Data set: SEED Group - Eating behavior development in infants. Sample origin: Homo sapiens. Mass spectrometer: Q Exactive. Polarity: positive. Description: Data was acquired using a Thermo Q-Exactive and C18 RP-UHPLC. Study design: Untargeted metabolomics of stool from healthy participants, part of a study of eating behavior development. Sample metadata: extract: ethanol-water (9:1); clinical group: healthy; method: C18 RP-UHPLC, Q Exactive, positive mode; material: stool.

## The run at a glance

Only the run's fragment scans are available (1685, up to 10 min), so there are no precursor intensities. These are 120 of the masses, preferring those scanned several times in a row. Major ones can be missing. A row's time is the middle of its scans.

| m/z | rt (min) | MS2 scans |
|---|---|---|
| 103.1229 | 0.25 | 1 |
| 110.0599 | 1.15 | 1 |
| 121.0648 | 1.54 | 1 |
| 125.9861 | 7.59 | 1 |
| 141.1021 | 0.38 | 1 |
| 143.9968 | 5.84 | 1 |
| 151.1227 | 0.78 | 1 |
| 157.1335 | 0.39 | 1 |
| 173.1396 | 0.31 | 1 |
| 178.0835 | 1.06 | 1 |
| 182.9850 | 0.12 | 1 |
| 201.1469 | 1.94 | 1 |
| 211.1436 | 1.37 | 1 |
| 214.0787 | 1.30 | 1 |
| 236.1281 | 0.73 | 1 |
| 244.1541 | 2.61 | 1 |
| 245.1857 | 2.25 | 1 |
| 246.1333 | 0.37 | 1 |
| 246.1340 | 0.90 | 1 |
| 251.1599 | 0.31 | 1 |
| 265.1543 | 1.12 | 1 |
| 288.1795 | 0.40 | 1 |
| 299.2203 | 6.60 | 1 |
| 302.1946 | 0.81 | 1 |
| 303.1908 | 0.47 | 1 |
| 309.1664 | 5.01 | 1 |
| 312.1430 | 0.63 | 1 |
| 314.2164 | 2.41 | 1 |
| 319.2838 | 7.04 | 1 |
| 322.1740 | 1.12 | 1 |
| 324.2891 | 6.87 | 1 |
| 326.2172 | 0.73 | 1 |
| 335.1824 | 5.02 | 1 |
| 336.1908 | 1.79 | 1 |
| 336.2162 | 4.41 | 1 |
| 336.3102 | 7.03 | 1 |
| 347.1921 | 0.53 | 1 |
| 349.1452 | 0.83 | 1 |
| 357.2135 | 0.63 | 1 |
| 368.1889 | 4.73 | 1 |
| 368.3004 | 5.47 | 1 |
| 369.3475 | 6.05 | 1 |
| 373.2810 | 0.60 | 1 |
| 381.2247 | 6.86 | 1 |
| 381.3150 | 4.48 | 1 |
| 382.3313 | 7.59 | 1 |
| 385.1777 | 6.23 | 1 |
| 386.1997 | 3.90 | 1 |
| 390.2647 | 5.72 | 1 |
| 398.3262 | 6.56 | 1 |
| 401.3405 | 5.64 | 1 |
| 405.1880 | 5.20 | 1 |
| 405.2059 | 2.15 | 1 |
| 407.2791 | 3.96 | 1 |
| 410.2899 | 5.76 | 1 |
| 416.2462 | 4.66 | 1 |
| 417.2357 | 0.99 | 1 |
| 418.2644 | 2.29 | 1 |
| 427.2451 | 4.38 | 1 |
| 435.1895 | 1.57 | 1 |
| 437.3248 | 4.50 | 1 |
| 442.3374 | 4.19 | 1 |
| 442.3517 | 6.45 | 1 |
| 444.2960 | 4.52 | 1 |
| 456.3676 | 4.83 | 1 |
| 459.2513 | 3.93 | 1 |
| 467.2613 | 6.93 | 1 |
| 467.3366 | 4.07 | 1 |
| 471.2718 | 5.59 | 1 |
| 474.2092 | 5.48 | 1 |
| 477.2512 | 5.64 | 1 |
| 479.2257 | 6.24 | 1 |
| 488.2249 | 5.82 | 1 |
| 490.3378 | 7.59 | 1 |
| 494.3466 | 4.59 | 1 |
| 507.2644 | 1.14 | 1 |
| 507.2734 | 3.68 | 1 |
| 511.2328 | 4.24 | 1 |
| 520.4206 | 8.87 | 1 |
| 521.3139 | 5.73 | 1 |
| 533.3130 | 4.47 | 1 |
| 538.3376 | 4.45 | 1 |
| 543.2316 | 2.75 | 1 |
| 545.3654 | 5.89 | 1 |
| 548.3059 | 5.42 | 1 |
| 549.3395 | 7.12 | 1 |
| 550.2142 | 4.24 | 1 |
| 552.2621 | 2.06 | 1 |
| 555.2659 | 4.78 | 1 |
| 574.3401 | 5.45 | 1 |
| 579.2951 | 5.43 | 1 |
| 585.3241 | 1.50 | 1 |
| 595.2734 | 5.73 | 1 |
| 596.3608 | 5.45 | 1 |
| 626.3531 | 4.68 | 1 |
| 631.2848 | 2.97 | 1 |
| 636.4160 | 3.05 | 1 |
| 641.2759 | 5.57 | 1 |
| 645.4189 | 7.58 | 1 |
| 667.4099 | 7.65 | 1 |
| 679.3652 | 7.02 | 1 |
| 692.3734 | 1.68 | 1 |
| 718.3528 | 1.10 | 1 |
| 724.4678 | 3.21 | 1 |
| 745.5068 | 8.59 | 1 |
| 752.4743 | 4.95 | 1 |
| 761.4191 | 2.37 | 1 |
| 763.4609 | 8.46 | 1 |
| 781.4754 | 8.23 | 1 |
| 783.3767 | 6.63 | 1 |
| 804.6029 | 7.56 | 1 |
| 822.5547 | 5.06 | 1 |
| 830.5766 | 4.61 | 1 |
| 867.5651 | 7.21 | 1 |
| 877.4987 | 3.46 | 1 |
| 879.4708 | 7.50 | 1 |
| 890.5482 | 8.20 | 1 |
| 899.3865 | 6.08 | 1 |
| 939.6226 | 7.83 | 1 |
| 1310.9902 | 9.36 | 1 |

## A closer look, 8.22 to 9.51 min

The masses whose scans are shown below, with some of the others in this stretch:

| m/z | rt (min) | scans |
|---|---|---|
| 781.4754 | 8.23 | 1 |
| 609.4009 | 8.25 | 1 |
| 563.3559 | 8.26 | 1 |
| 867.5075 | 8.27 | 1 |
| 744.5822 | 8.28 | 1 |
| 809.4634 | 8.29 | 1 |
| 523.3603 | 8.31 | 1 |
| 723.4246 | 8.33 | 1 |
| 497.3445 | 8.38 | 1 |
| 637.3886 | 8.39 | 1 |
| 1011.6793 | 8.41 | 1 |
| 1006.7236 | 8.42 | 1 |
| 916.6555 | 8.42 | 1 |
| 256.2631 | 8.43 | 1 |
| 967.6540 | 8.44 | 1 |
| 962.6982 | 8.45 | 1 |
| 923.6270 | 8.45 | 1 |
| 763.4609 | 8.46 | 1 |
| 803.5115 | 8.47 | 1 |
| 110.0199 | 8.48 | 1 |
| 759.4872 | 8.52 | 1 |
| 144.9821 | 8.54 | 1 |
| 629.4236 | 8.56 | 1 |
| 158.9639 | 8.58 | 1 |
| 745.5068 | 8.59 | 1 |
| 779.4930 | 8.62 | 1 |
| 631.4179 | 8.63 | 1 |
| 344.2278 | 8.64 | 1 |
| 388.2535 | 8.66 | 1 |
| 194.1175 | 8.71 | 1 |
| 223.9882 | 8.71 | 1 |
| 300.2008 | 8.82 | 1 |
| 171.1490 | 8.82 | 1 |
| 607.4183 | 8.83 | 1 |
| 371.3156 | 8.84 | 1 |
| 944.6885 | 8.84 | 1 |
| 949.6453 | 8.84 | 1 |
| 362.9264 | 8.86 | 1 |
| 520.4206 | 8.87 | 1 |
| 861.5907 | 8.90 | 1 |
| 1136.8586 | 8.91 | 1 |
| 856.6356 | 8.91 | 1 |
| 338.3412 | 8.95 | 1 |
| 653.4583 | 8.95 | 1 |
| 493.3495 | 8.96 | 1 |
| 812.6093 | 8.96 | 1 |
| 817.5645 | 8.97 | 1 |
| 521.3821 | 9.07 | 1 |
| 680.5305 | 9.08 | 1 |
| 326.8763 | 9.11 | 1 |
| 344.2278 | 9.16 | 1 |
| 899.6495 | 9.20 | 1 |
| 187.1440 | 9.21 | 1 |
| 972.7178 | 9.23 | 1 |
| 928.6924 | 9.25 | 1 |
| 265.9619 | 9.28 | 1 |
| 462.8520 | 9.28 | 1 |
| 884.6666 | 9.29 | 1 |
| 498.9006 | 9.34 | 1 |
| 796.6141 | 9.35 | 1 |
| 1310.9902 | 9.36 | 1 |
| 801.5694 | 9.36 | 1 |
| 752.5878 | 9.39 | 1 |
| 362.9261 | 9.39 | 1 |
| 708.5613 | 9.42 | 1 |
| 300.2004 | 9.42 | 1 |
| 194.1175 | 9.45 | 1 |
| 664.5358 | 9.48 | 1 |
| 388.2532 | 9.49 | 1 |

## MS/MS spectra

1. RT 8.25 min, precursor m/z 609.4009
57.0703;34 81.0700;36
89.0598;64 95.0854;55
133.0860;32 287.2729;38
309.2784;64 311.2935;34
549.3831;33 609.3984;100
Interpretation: Formula candidates: C34H57O9+, score 0.19. Low-mass fragments fit 133.0860 C6H13O3+, 95.0854 C7H11+, 89.0598 C4H9O2+, 81.0700 C6H9+, 57.0703 C4H9+. Commonly read as 133.0860 (polyethylene glycol unit), 89.0598 (polyethylene glycol unit), though other structures fit.

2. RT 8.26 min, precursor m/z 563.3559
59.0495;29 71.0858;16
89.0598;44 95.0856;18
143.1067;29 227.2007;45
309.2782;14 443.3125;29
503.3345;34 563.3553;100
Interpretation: Likely formula C30H52O8 ([M+Na]+, ion C30H52NaO8+).
Fragment ions: 563.3553 precursor; 503.3345 C28H48NaO6+ loss of C2H4O2; 443.3125 C26H44NaO4+ loss of C4H8O4; 309.2782 C20H37O2+; 227.2007 C14H27O2+; 143.1067 C8H15O2+; 95.0856 C7H11+; 71.0858 C5H11+; 59.0495 C3H7O+

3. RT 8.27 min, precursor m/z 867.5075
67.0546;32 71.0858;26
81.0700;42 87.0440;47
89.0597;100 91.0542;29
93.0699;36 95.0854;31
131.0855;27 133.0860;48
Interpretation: Low-mass fragments fit 133.0860 C6H13O3+, 131.0855 C10H11+, 95.0854 C7H11+, 93.0699 C7H9+, 91.0542 C7H7+, 89.0597 C4H9O2+, 87.0440 C4H7O2+, 81.0700 C6H9+, 71.0858 C5H11+, 67.0546 C5H7+. Commonly read as 133.0860 (polyethylene glycol unit), 91.0542 (benzyl or tropylium), 89.0597 (polyethylene glycol unit), though other structures fit.

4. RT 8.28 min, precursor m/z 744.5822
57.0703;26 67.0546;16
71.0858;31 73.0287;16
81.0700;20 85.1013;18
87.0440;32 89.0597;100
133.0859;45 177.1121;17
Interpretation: Tentatively CCCCCCCCCCCCCCCCOCCOCCOCCOCCOCCOCCOCCOCCOCCOCCOCCO or a related isomer (C38H78O12, [M+NH4]+). Class: Organooxygen compounds.
Fragment ions: 177.1121 C8H17O4+; 133.0859 C6H13O3+; 89.0597 C4H9O2+; 87.0440 C4H7O2+; 85.1013 C6H13+; 81.0700 C6H9+; 73.0287 C3H5O2+; 71.0858 C5H11+; 67.0546 C5H7+; 57.0703 C4H9+

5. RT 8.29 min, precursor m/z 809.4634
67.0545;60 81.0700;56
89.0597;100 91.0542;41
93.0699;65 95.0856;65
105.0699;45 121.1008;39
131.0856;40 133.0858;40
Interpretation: Low-mass fragments fit 133.0858 C6H13O3+, 131.0856 C10H11+, 105.0699 C8H9+, 95.0856 C7H11+, 93.0699 C7H9+, 91.0542 C7H7+, 89.0597 C4H9O2+, 81.0700 C6H9+, 67.0545 C5H7+. Commonly read as 133.0858 (polyethylene glycol unit), 91.0542 (benzyl or tropylium), 89.0597 (polyethylene glycol unit), though other structures fit.

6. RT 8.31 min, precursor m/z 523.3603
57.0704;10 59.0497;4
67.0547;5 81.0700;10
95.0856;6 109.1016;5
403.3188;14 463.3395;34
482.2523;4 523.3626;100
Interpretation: Tentative composition C28H52NaO7+. This ion alone may not settle the call.
Fragment ions: 523.3626 precursor; 463.3395 C26H48NaO5+ loss of C2H4O2; 403.3188 C24H44NaO3+ loss of C4H8O4; 109.1016 C8H13+; 95.0856 C7H11+; 81.0700 C6H9+; 67.0547 C5H7+; 59.0497 C3H7O+; 57.0704 C4H9+

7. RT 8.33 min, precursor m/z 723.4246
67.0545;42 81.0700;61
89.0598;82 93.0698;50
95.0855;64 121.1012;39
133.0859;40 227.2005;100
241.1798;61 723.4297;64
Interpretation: Formula candidates: C39H64O10P+, score 0.09. Low-mass fragments fit 133.0859 C6H13O3+, 95.0855 C7H11+, 93.0698 C7H9+, 89.0598 C4H9O2+, 81.0700 C6H9+, 67.0545 C5H7+. Commonly read as 133.0859 (polyethylene glycol unit), 89.0598 (polyethylene glycol unit), though other structures fit.

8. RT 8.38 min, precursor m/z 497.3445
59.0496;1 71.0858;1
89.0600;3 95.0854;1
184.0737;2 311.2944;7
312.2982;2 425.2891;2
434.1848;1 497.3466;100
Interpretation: Likely formula C26H50O7 ([M+Na]+, ion C26H50NaO7+). This scan alone may not settle the call.
Fragment ions: 497.3466 precursor; 311.2944 C20H39O2+ loss of C6H11NaO5; 95.0854 C7H11+; 71.0858 C5H11+; 59.0496 C3H7O+

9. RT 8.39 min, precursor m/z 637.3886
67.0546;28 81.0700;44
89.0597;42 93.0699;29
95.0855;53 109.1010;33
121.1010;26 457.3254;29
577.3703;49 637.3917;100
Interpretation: Tentative composition C33H58NaO10+.
Fragment ions: 637.3917 precursor; 577.3703 C31H54NaO8+ loss of C2H4O2; 109.1010 C8H13+; 95.0855 C7H11+; 93.0699 C7H9+; 89.0597 C4H9O2+; 81.0700 C6H9+; 67.0546 C5H7+

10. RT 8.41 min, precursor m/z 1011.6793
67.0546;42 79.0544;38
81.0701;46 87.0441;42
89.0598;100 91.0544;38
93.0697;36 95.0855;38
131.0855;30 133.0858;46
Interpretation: Likely formula C50H100O18 ([M+Na]+, ion C50H100NaO18+). This ion alone may not settle the call.
Fragment ions: 133.0858 C6H13O3+; 131.0855 C10H11+; 95.0855 C7H11+; 93.0697 C7H9+; 91.0544 C7H7+; 89.0598 C4H9O2+; 87.0441 C4H7O2+; 81.0701 C6H9+; 79.0544 C6H7+; 67.0546 C5H7+

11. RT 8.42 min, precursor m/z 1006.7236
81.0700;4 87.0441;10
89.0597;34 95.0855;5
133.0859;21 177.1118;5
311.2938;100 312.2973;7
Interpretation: Elutes with scan 10, and together they fit one molecule, C50H100O18, as [M+Na]+ there and [M+NH4]+ here. That would make the ion C50H104NO18+.
Fragment ions: 311.2938 C20H39O2+; 177.1118 C8H17O4+; 133.0859 C6H13O3+; 95.0855 C7H11+; 89.0597 C4H9O2+; 87.0441 C4H7O2+; 81.0700 C6H9+
Ranked candidates for C50H100O18 [M+NH4]+: CCCCCCCCCCCCCCCCCC(=O)OCCOCCOCCOCCOCCOCCOCCOCCOCCOCCOCCOCCOCCOCCOCCOCCO (in silico) 0.16; something else 0.84

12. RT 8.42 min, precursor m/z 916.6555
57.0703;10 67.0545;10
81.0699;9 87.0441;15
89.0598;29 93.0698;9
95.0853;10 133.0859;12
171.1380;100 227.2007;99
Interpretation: Likely formula C46H90O16 ([M+NH4]+, ion C46H94NO16+). This scan alone may not settle the call.
Fragment ions: 227.2007 C14H27O2+; 171.1380 C10H19O2+; 133.0859 C6H13O3+; 95.0853 C7H11+; 93.0698 C7H9+; 89.0598 C4H9O2+; 87.0441 C4H7O2+; 81.0699 C6H9+; 67.0545 C5H7+; 57.0703 C4H9+
Ranked candidates for C46H90O16 [M+NH4]+: CCCCCCCCCCCC(=O)OCCOCCOCCOCCOCCOCCOCCOCCOCCOCCOCCOCCOCCOC(=O)CCCCCCC (in silico) 0.18; something else 0.82

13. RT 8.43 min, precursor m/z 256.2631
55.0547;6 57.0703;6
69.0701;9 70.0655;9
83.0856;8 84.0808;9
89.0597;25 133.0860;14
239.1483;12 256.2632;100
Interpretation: Likely formula C16H33NO ([M+H]+, ion C16H34NO+).
Fragment ions: 256.2632 precursor; 84.0808 C5H10N+ loss of C11H24O; 83.0856 C6H11+ loss of C10H23NO; 70.0655 C4H8N+ loss of C12H26O; 69.0701 C5H9+ loss of C11H25NO; 57.0703 C4H9+ loss of C12H25NO; 55.0547 C4H7+

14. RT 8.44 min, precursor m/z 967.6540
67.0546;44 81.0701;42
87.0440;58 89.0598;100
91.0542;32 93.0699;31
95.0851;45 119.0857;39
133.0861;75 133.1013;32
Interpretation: Likely formula C48H96O17 ([M+Na]+, ion C48H96NaO17+). This ion alone may not settle the call.
Fragment ions: 133.1013 C10H13+; 133.0861 C6H13O3+; 119.0857 C9H11+; 95.0851 C7H11+; 93.0699 C7H9+; 91.0542 C7H7+; 89.0598 C4H9O2+; 87.0440 C4H7O2+; 81.0701 C6H9+; 67.0546 C5H7+

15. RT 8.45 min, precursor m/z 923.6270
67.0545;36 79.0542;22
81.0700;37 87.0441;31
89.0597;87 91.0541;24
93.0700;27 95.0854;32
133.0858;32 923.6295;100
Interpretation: Tentative composition C46H92NaO16+. This scan alone may not settle the call.
Fragment ions: 923.6295 precursor; 133.0858 C6H13O3+; 95.0854 C7H11+; 93.0700 C7H9+; 91.0541 C7H7+; 89.0597 C4H9O2+; 87.0441 C4H7O2+; 81.0700 C6H9+; 79.0542 C6H7+; 67.0545 C5H7+
Ranked candidates for C46H92O16 [M+Na]+: CCCCCCCCCCCCCCCCCC(=O)OCCOCCOCCOCCOCCOCCOCCOCCOCCOCCOCCOCCOCCOCCO 0.29; something else 0.71

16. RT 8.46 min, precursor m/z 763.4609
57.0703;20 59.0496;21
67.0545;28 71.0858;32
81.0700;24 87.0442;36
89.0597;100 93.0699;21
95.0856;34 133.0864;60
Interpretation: Low-mass fragments fit 133.0864 C6H13O3+, 95.0856 C7H11+, 93.0699 C7H9+, 89.0597 C4H9O2+, 87.0442 C4H7O2+, 81.0700 C6H9+, 71.0858 C5H11+, 67.0545 C5H7+, 59.0496 C3H7O+, 57.0703 C4H9+. Commonly read as 133.0864 (polyethylene glycol unit), 89.0597 (polyethylene glycol unit), though other structures fit.

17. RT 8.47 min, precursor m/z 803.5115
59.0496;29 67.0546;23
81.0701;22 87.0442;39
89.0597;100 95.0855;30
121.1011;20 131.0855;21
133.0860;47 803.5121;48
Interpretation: Low-mass fragments fit 133.0860 C6H13O3+, 131.0855 C10H11+, 95.0855 C7H11+, 89.0597 C4H9O2+, 87.0442 C4H7O2+, 81.0701 C6H9+, 67.0546 C5H7+, 59.0496 C3H7O+. Commonly read as 133.0860 (polyethylene glycol unit), 89.0597 (polyethylene glycol unit), though other structures fit.

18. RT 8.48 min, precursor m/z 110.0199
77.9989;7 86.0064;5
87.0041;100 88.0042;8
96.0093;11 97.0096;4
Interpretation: Reads as inorganic or metal-containing ion. This scan alone may not settle the call.

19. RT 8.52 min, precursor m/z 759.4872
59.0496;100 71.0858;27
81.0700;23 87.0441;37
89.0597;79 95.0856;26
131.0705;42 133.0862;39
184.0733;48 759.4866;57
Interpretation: Low-mass fragments fit 133.0862 C6H13O3+, 131.0705 C6H11O3+, 95.0856 C7H11+, 89.0597 C4H9O2+, 87.0441 C4H7O2+, 81.0700 C6H9+, 71.0858 C5H11+, 59.0496 C3H7O+. Commonly read as 133.0862 (polyethylene glycol unit), 89.0597 (polyethylene glycol unit), though other structures fit.

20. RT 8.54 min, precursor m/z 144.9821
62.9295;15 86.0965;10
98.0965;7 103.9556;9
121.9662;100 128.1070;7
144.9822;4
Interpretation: Reads as inorganic or metal-containing ion.

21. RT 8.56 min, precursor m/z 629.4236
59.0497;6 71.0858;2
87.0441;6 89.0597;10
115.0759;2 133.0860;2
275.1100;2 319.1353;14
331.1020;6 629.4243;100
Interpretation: Likely formula C32H62O10 ([M+Na]+, ion C32H62NaO10+).
Fragment ions: 629.4243 precursor; 319.1353 C12H24NaO8+; 275.1100 C10H20NaO7+; 133.0860 C6H13O3+; 115.0759 C6H11O2+; 89.0597 C4H9O2+; 87.0441 C4H7O2+; 71.0858 C5H11+; 59.0497 C3H7O+

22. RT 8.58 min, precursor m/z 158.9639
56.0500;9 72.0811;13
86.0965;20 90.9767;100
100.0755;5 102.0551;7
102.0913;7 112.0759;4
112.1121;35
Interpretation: Unknown.

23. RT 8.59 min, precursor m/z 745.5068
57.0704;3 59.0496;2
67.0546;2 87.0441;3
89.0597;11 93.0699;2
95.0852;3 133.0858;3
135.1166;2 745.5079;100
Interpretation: Likely formula C38H74O12 ([M+Na]+, ion C38H74NaO12+). This ion alone may not settle the call.
Fragment ions: 745.5079 precursor; 135.1166 C10H15+; 133.0858 C6H13O3+; 95.0852 C7H11+; 93.0699 C7H9+; 89.0597 C4H9O2+; 87.0441 C4H7O2+; 67.0546 C5H7+; 59.0496 C3H7O+; 57.0704 C4H9+

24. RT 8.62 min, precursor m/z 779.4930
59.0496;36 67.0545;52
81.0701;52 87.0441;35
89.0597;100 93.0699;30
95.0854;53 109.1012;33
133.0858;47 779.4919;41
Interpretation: Low-mass fragments fit 133.0858 C6H13O3+, 109.1012 C8H13+, 95.0854 C7H11+, 93.0699 C7H9+, 89.0597 C4H9O2+, 87.0441 C4H7O2+, 81.0701 C6H9+, 67.0545 C5H7+, 59.0496 C3H7O+. Commonly read as 133.0858 (polyethylene glycol unit), 89.0597 (polyethylene glycol unit), though other structures fit.

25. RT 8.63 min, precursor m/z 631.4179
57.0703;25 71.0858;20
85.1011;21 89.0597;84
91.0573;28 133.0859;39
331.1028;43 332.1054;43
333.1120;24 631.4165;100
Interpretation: Low-mass fragments fit 133.0859 C6H13O3+, 89.0597 C4H9O2+, 85.1011 C6H13+, 71.0858 C5H11+, 57.0703 C4H9+. Commonly read as 133.0859 (polyethylene glycol unit), 89.0597 (polyethylene glycol unit), though other structures fit.

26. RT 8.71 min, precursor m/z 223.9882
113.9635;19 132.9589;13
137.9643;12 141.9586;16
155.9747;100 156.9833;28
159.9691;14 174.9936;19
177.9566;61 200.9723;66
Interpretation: Reads as inorganic or metal-containing ion.

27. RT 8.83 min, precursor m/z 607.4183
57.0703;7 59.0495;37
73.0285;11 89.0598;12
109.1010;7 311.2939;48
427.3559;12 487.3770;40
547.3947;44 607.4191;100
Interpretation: Likely formula C33H60O8 ([M+Na]+, ion C33H60NaO8+).
Fragment ions: 607.4191 precursor; 427.3559 C27H48NaO2+ loss of C6H12O6; 311.2939 C20H39O2+; 109.1010 C8H13+; 73.0285 C3H5O2+; 59.0495 C3H7O+; 57.0703 C4H9+

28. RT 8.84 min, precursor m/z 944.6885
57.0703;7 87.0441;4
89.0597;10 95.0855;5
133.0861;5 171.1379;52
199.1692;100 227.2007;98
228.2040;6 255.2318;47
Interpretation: Likely formula C48H94O16 ([M+NH4]+, ion C48H98NO16+). Class: Glycerolipids.
Fragment ions: 255.2318 C16H31O2+; 227.2007 C14H27O2+; 199.1692 C12H23O2+; 171.1379 C10H19O2+; 133.0861 C6H13O3+; 95.0855 C7H11+; 89.0597 C4H9O2+; 87.0441 C4H7O2+; 57.0703 C4H9+
Ranked candidates for C48H94O16 [M+NH4]+: CCCCCCCCCCCCCC(=O)OCCOCCOCCOCCOCCOCCOCCOCCOCCOCCOCCOCCOCCOC(=O)CCCCCCC (in silico) 0.11; CCCCCCCCCCCC(=O)OCCOCCOCCOCCOCCOCCOCCOCCOCCOCCOCCOCCOCCOC(=O)CCCCCCCCC (in silico) 0.10; something else 0.79

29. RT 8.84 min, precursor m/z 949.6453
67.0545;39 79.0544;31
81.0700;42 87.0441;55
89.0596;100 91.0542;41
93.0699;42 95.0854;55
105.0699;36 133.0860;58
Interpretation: Elutes with scan 28, and together they fit one molecule, C48H94O16, as [M+NH4]+ there and [M+Na]+ here. The ion is then C48H94NaO16+.
Fragment ions: 133.0860 C6H13O3+; 105.0699 C8H9+; 95.0854 C7H11+; 93.0699 C7H9+; 91.0542 C7H7+; 89.0596 C4H9O2+; 87.0441 C4H7O2+; 81.0700 C6H9+; 79.0544 C6H7+; 67.0545 C5H7+

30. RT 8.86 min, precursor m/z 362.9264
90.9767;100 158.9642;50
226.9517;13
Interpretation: Reads as salt cluster ion.

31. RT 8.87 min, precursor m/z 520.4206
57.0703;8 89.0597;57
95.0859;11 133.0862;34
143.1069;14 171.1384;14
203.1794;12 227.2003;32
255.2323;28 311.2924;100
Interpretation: Tentative composition C28H58NO7+.
Fragment ions: 255.2323 C16H31O2+; 227.2003 C14H27O2+; 203.1794 C15H23+; 171.1384 C10H19O2+; 143.1069 C8H15O2+; 95.0859 C7H11+; 57.0703 C4H9+

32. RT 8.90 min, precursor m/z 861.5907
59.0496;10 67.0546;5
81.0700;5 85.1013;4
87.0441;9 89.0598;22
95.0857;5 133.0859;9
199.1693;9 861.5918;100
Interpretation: Tentative composition C44H86NaO14+. This scan alone may not settle the call.
Fragment ions: 861.5918 precursor; 199.1693 C12H23O2+; 133.0859 C6H13O3+; 95.0857 C7H11+; 89.0598 C4H9O2+; 87.0441 C4H7O2+; 85.1013 C6H13+; 81.0700 C6H9+; 67.0546 C5H7+; 59.0496 C3H7O+
Ranked candidates for C44H86O14 [M+Na]+: CCCCCCCCCCCC(=O)OCCOCCOCCOCCOCCOCCOCCOCCOCCOCCOCCOC(=O)CCCCCCCCC 0.24; something else 0.76

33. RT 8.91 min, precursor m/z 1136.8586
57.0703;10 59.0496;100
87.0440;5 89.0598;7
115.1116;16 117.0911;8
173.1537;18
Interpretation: Low-mass fragments fit 173.1537 C10H21O2+, 117.0911 C6H13O2+, 115.1116 C7H15O+, 89.0598 C4H9O2+, 59.0496 C3H7O+, 57.0703 C4H9+.

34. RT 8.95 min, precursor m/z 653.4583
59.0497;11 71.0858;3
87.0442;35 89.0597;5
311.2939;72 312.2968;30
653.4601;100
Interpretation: Low-mass fragments fit 89.0597 C4H9O2+, 87.0442 C4H7O2+.

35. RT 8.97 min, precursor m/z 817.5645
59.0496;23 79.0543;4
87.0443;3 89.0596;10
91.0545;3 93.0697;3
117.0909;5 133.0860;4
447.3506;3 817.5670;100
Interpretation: Tentatively CCCCCCCCCCCC(=O)OCCOCCOCCOCCOCCOCCOCCOCCOCCOCCOC(=O)CCCCCCCCC or a related isomer (C42H82O13, [M+Na]+). This scan alone may not settle the call.
Fragment ions: 817.5670 precursor; 133.0860 C6H13O3+; 117.0909 C6H13O2+; 93.0697 C7H9+; 91.0545 C7H7+; 89.0596 C4H9O2+; 87.0443 C4H7O2+; 79.0543 C6H7+; 59.0496 C3H7O+

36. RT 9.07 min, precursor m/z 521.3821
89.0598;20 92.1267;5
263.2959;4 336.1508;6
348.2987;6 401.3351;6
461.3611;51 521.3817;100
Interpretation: Tentative composition C29H54NaO6+.
Fragment ions: 521.3817 precursor; 461.3611 C27H50NaO4+ loss of C2H4O2

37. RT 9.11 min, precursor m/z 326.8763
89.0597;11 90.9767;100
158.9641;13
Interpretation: Reads as inorganic or metal-containing ion.

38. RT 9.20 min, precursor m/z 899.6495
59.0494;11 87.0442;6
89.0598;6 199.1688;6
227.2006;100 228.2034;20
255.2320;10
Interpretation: Low-mass fragments fit 89.0598 C4H9O2+, 87.0442 C4H7O2+, 59.0494 C3H7O+.

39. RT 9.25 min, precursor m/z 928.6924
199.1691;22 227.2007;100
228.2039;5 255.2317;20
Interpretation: Tentatively CCCCCCCCCCCC(=O)OCCOCCOCCOCCOCCOCCOCCOCCOCCOCCOCCOCCOC(=O)CCCCCCCCCCC or a related isomer (C48H94O15, [M+NH4]+). Class: Glycerolipids.
Fragment ions: 255.2317 C16H31O2+; 227.2007 C14H27O2+; 199.1691 C12H23O2+

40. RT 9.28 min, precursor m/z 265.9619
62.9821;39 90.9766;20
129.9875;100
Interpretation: Reads as inorganic or metal-containing ion.

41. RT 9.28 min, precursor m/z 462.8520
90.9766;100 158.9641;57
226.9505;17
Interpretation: Probably not a sample metabolite as such: salt cluster ion, C4H8O10Cl2Na6K+.

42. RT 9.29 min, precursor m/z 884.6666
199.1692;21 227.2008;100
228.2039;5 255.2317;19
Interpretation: Likely formula C46H90O14 ([M+NH4]+, ion C46H94NO14+).
Fragment ions: 255.2317 C16H31O2+; 227.2008 C14H27O2+; 199.1692 C12H23O2+

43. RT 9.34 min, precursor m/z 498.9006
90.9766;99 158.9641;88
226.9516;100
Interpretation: Reads as salt cluster ion.

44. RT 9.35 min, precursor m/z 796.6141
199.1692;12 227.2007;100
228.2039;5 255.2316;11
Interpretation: Tentatively CCCCCCCCCCCC(=O)OCCOCCOCCOCCOCCOCCOCCOCCOCCOC(=O)CCCCCCCCCCC or a related isomer (C42H82O12, [M+NH4]+).
Fragment ions: 255.2316 C16H31O2+; 227.2007 C14H27O2+; 199.1692 C12H23O2+

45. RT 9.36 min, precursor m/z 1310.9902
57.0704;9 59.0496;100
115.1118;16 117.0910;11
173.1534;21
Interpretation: Low-mass fragments fit 173.1534 C10H21O2+, 117.0910 C6H13O2+, 115.1118 C7H15O+, 59.0496 C3H7O+, 57.0704 C4H9+.

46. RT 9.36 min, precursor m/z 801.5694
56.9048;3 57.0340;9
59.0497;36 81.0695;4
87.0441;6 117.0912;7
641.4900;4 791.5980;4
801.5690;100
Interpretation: Elutes with scan 44, and the two masses fit one molecule, C42H82O12, as [M+NH4]+ there and [M+Na]+ here. Tentatively CCCCCCCCCCCC(=O)OCCOCCOCCOCCOCCOCCOCCOCCOCCOC(=O)CCCCCCCCCCC or a related isomer (C42H82O12, [M+Na]+). This ion alone may not settle the call.
Fragment ions: 801.5690 precursor; 117.0912 C6H13O2+; 87.0441 C4H7O2+; 81.0695 C6H9+; 59.0497 C3H7O+; 57.0340 C3H5O+

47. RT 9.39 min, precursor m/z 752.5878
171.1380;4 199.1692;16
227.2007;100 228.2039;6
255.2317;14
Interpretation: Tentatively CCCCCCCCCCCC(=O)OCCOCCOCCOCCOCCOCCOCCOCCOC(=O)CCCCCCCCCCC or a related isomer (C40H78O11, [M+NH4]+). Class: Glycerolipids.
Fragment ions: 255.2317 C16H31O2+; 227.2007 C14H27O2+; 199.1692 C12H23O2+; 171.1380 C10H19O2+

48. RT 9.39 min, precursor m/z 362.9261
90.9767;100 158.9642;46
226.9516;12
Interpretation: Reads as salt cluster ion.

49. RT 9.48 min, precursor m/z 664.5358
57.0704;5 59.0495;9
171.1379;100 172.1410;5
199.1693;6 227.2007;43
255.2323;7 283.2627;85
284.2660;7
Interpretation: Tentatively CCCCCCCCCCCCCCCC(=O)OCCOCCOCCOCCOCCOCCOC(=O)CCCCCCC or a related isomer (C36H70O9, [M+NH4]+).
Fragment ions: 283.2627 C18H35O2+; 255.2323 C16H31O2+; 227.2007 C14H27O2+; 199.1693 C12H23O2+; 171.1379 C10H19O2+; 59.0495 C3H7O+; 57.0704 C4H9+
Ranked candidates for C36H70O9 [M+NH4]+: CCCCCCCCCCCCCCCC(=O)OCCOCCOCCOCCOCCOCCOC(=O)CCCCCCC 0.29; CCCCCCCCCCCC(=O)OCCOCCOCCOCCOCCOCCOC(=O)CCCCCCCCCCC 0.28; CCCCCCCCCCCCCC(=O)OCCOCCOCCOCCOCCOCCOC(=O)CCCCCCCCC (in silico) 0.04; something else 0.39

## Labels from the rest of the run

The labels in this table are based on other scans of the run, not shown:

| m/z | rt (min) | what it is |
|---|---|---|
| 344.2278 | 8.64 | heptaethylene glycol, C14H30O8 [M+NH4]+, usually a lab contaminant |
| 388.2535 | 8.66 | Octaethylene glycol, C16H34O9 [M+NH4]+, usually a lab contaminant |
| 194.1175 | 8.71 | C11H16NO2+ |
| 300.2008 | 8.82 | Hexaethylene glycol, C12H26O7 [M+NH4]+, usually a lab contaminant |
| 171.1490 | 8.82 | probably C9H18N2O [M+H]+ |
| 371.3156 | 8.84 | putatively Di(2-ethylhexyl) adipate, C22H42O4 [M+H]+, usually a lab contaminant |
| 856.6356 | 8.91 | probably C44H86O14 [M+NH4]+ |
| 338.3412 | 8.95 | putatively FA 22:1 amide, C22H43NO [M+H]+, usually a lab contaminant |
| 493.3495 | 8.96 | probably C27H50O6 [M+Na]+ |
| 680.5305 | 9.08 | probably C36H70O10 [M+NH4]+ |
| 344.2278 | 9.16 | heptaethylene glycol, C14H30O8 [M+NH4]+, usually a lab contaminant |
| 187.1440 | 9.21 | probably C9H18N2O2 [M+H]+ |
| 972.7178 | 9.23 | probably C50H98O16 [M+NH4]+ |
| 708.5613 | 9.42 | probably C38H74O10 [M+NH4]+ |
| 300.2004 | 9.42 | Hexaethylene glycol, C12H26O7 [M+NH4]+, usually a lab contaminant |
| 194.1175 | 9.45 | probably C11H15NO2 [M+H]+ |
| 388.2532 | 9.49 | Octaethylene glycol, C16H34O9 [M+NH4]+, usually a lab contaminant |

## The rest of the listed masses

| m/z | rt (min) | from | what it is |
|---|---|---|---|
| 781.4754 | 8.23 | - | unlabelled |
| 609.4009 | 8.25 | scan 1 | unlabelled |
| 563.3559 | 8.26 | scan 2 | probably C30H52O8 [M+Na]+ |
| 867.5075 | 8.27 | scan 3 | unlabelled |
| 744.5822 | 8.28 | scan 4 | tentatively CCCCCCCCCCCCCCCCOCCOCCOCCOCCOCCOCCOCCOCCOCCOCCOCCO or an isomer, C38H78O12 [M+NH4]+, usually a lab contaminant |
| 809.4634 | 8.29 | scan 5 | unlabelled |
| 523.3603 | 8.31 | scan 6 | tentatively C28H52NaO7+ |
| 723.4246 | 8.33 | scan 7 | unlabelled |
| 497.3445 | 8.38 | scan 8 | probably C26H50O7 [M+Na]+ |
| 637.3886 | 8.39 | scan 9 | tentatively C33H58NaO10+ |
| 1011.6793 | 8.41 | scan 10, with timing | probably [M+Na]+ of the molecule that gives 1006.7236 (C50H100O18) |
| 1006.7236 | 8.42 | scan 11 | probably C50H100O18 [M+NH4]+ |
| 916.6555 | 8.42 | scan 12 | probably C46H90O16 [M+NH4]+ |
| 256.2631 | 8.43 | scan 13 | probably C16H33NO [M+H]+ |
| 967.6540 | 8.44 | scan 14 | probably C48H96O17 [M+Na]+ |
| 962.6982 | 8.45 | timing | probably [M+NH4]+ of the molecule that gives 967.6540 (C48H96O17) |
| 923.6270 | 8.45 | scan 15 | tentatively C46H92NaO16+ |
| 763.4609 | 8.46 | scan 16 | unlabelled |
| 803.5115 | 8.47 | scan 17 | unlabelled |
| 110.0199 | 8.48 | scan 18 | probably an inorganic or metal-containing ion |
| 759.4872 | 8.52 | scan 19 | unlabelled |
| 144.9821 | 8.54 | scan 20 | probably an inorganic or metal-containing ion |
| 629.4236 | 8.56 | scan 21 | probably C32H62O10 [M+Na]+ |
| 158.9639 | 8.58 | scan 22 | unlabelled |
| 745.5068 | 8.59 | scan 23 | probably C38H74O12 [M+Na]+ |
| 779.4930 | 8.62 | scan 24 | unlabelled |
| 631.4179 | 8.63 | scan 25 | unlabelled |
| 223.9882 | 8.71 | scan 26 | probably an inorganic or metal-containing ion |
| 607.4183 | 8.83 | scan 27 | probably C33H60O8 [M+Na]+ |
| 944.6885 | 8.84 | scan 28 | probably C48H94O16 [M+NH4]+ |
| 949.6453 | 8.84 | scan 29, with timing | probably [M+Na]+ of the molecule that gives 944.6885 (C48H94O16) |
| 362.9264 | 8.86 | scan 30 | probably a salt cluster ion |
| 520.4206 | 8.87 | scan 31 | tentatively C28H58NO7+ |
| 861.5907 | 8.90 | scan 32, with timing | probably [M+Na]+ of the molecule that gives 856.6356 (C44H86O14) |
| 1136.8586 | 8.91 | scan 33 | unlabelled |
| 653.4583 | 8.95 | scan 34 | unlabelled |
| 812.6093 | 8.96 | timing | probably [M+NH4]+ of the molecule that gives 817.5645 (C42H82O13), usually a lab contaminant |
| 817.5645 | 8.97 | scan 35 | tentatively CCCCCCCCCCCC(=O)OCCOCCOCCOCCOCCOCCOCCOCCOCCOCCOC(=O)CCCCCCCCC or an isomer, C42H82O13 [M+Na]+, usually a lab contaminant |
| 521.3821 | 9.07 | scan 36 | tentatively C29H54NaO6+ |
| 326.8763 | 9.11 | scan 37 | probably an inorganic or metal-containing ion |
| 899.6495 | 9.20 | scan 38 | unlabelled |
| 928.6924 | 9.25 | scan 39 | tentatively CCCCCCCCCCCC(=O)OCCOCCOCCOCCOCCOCCOCCOCCOCCOCCOCCOCCOC(=O)CCCCCCCCCCC or an isomer, C48H94O15 [M+NH4]+, usually a lab contaminant |
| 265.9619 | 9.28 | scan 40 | probably an inorganic or metal-containing ion |
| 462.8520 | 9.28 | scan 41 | probably a salt cluster ion |
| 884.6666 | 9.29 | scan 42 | probably C46H90O14 [M+NH4]+ |
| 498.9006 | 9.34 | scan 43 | probably a salt cluster ion |
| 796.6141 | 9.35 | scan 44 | tentatively CCCCCCCCCCCC(=O)OCCOCCOCCOCCOCCOCCOCCOCCOCCOC(=O)CCCCCCCCCCC or an isomer, C42H82O12 [M+NH4]+, usually a lab contaminant |
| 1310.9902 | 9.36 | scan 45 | unlabelled |
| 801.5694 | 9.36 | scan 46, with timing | probably [M+Na]+ of the molecule that gives 796.6141 (C42H82O12), usually a lab contaminant |
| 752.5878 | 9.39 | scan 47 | tentatively CCCCCCCCCCCC(=O)OCCOCCOCCOCCOCCOCCOCCOCCOC(=O)CCCCCCCCCCC or an isomer, C40H78O11 [M+NH4]+, usually a lab contaminant |
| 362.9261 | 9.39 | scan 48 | probably a salt cluster ion |
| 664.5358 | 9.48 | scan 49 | tentatively CCCCCCCCCCCCCCCC(=O)OCCOCCOCCOCCOCCOCCOC(=O)CCCCCCC or an isomer, C36H70O9 [M+NH4]+, usually a lab contaminant |

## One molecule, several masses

- At 8.42 min, 2 masses probably come from one molecule, C50H100O18: 1006.7236 [M+NH4]+ and 1011.6793 [M+Na]+.
- At 8.44 min, 2 masses probably come from one molecule, C48H96O17: 967.6540 [M+Na]+ and 962.6982 [M+NH4]+.
- At 8.84 min, 2 masses probably come from one molecule, C48H94O16: 944.6885 [M+NH4]+ and 949.6453 [M+Na]+.
- At 8.91 min, 2 masses probably come from one molecule, C44H86O14: 856.6356 [M+NH4]+ and 861.5907 [M+Na]+.
- At 8.97 min, 2 masses probably come from one molecule, tentatively CCCCCCCCCCCC(=O)OCCOCCOCCOCCOCCOCCOCCOCCOCCOCCOC(=O)CCCCCCCCC or an isomer (C42H82O13), usually a lab contaminant: 817.5645 [M+Na]+ and 812.6093 [M+NH4]+.
- At 9.35 min, 2 masses probably come from one molecule, tentatively CCCCCCCCCCCC(=O)OCCOCCOCCOCCOCCOCCOCCOCCOCCOC(=O)CCCCCCCCCCC or an isomer (C42H82O12), usually a lab contaminant: 796.6141 [M+NH4]+ and 801.5694 [M+Na]+.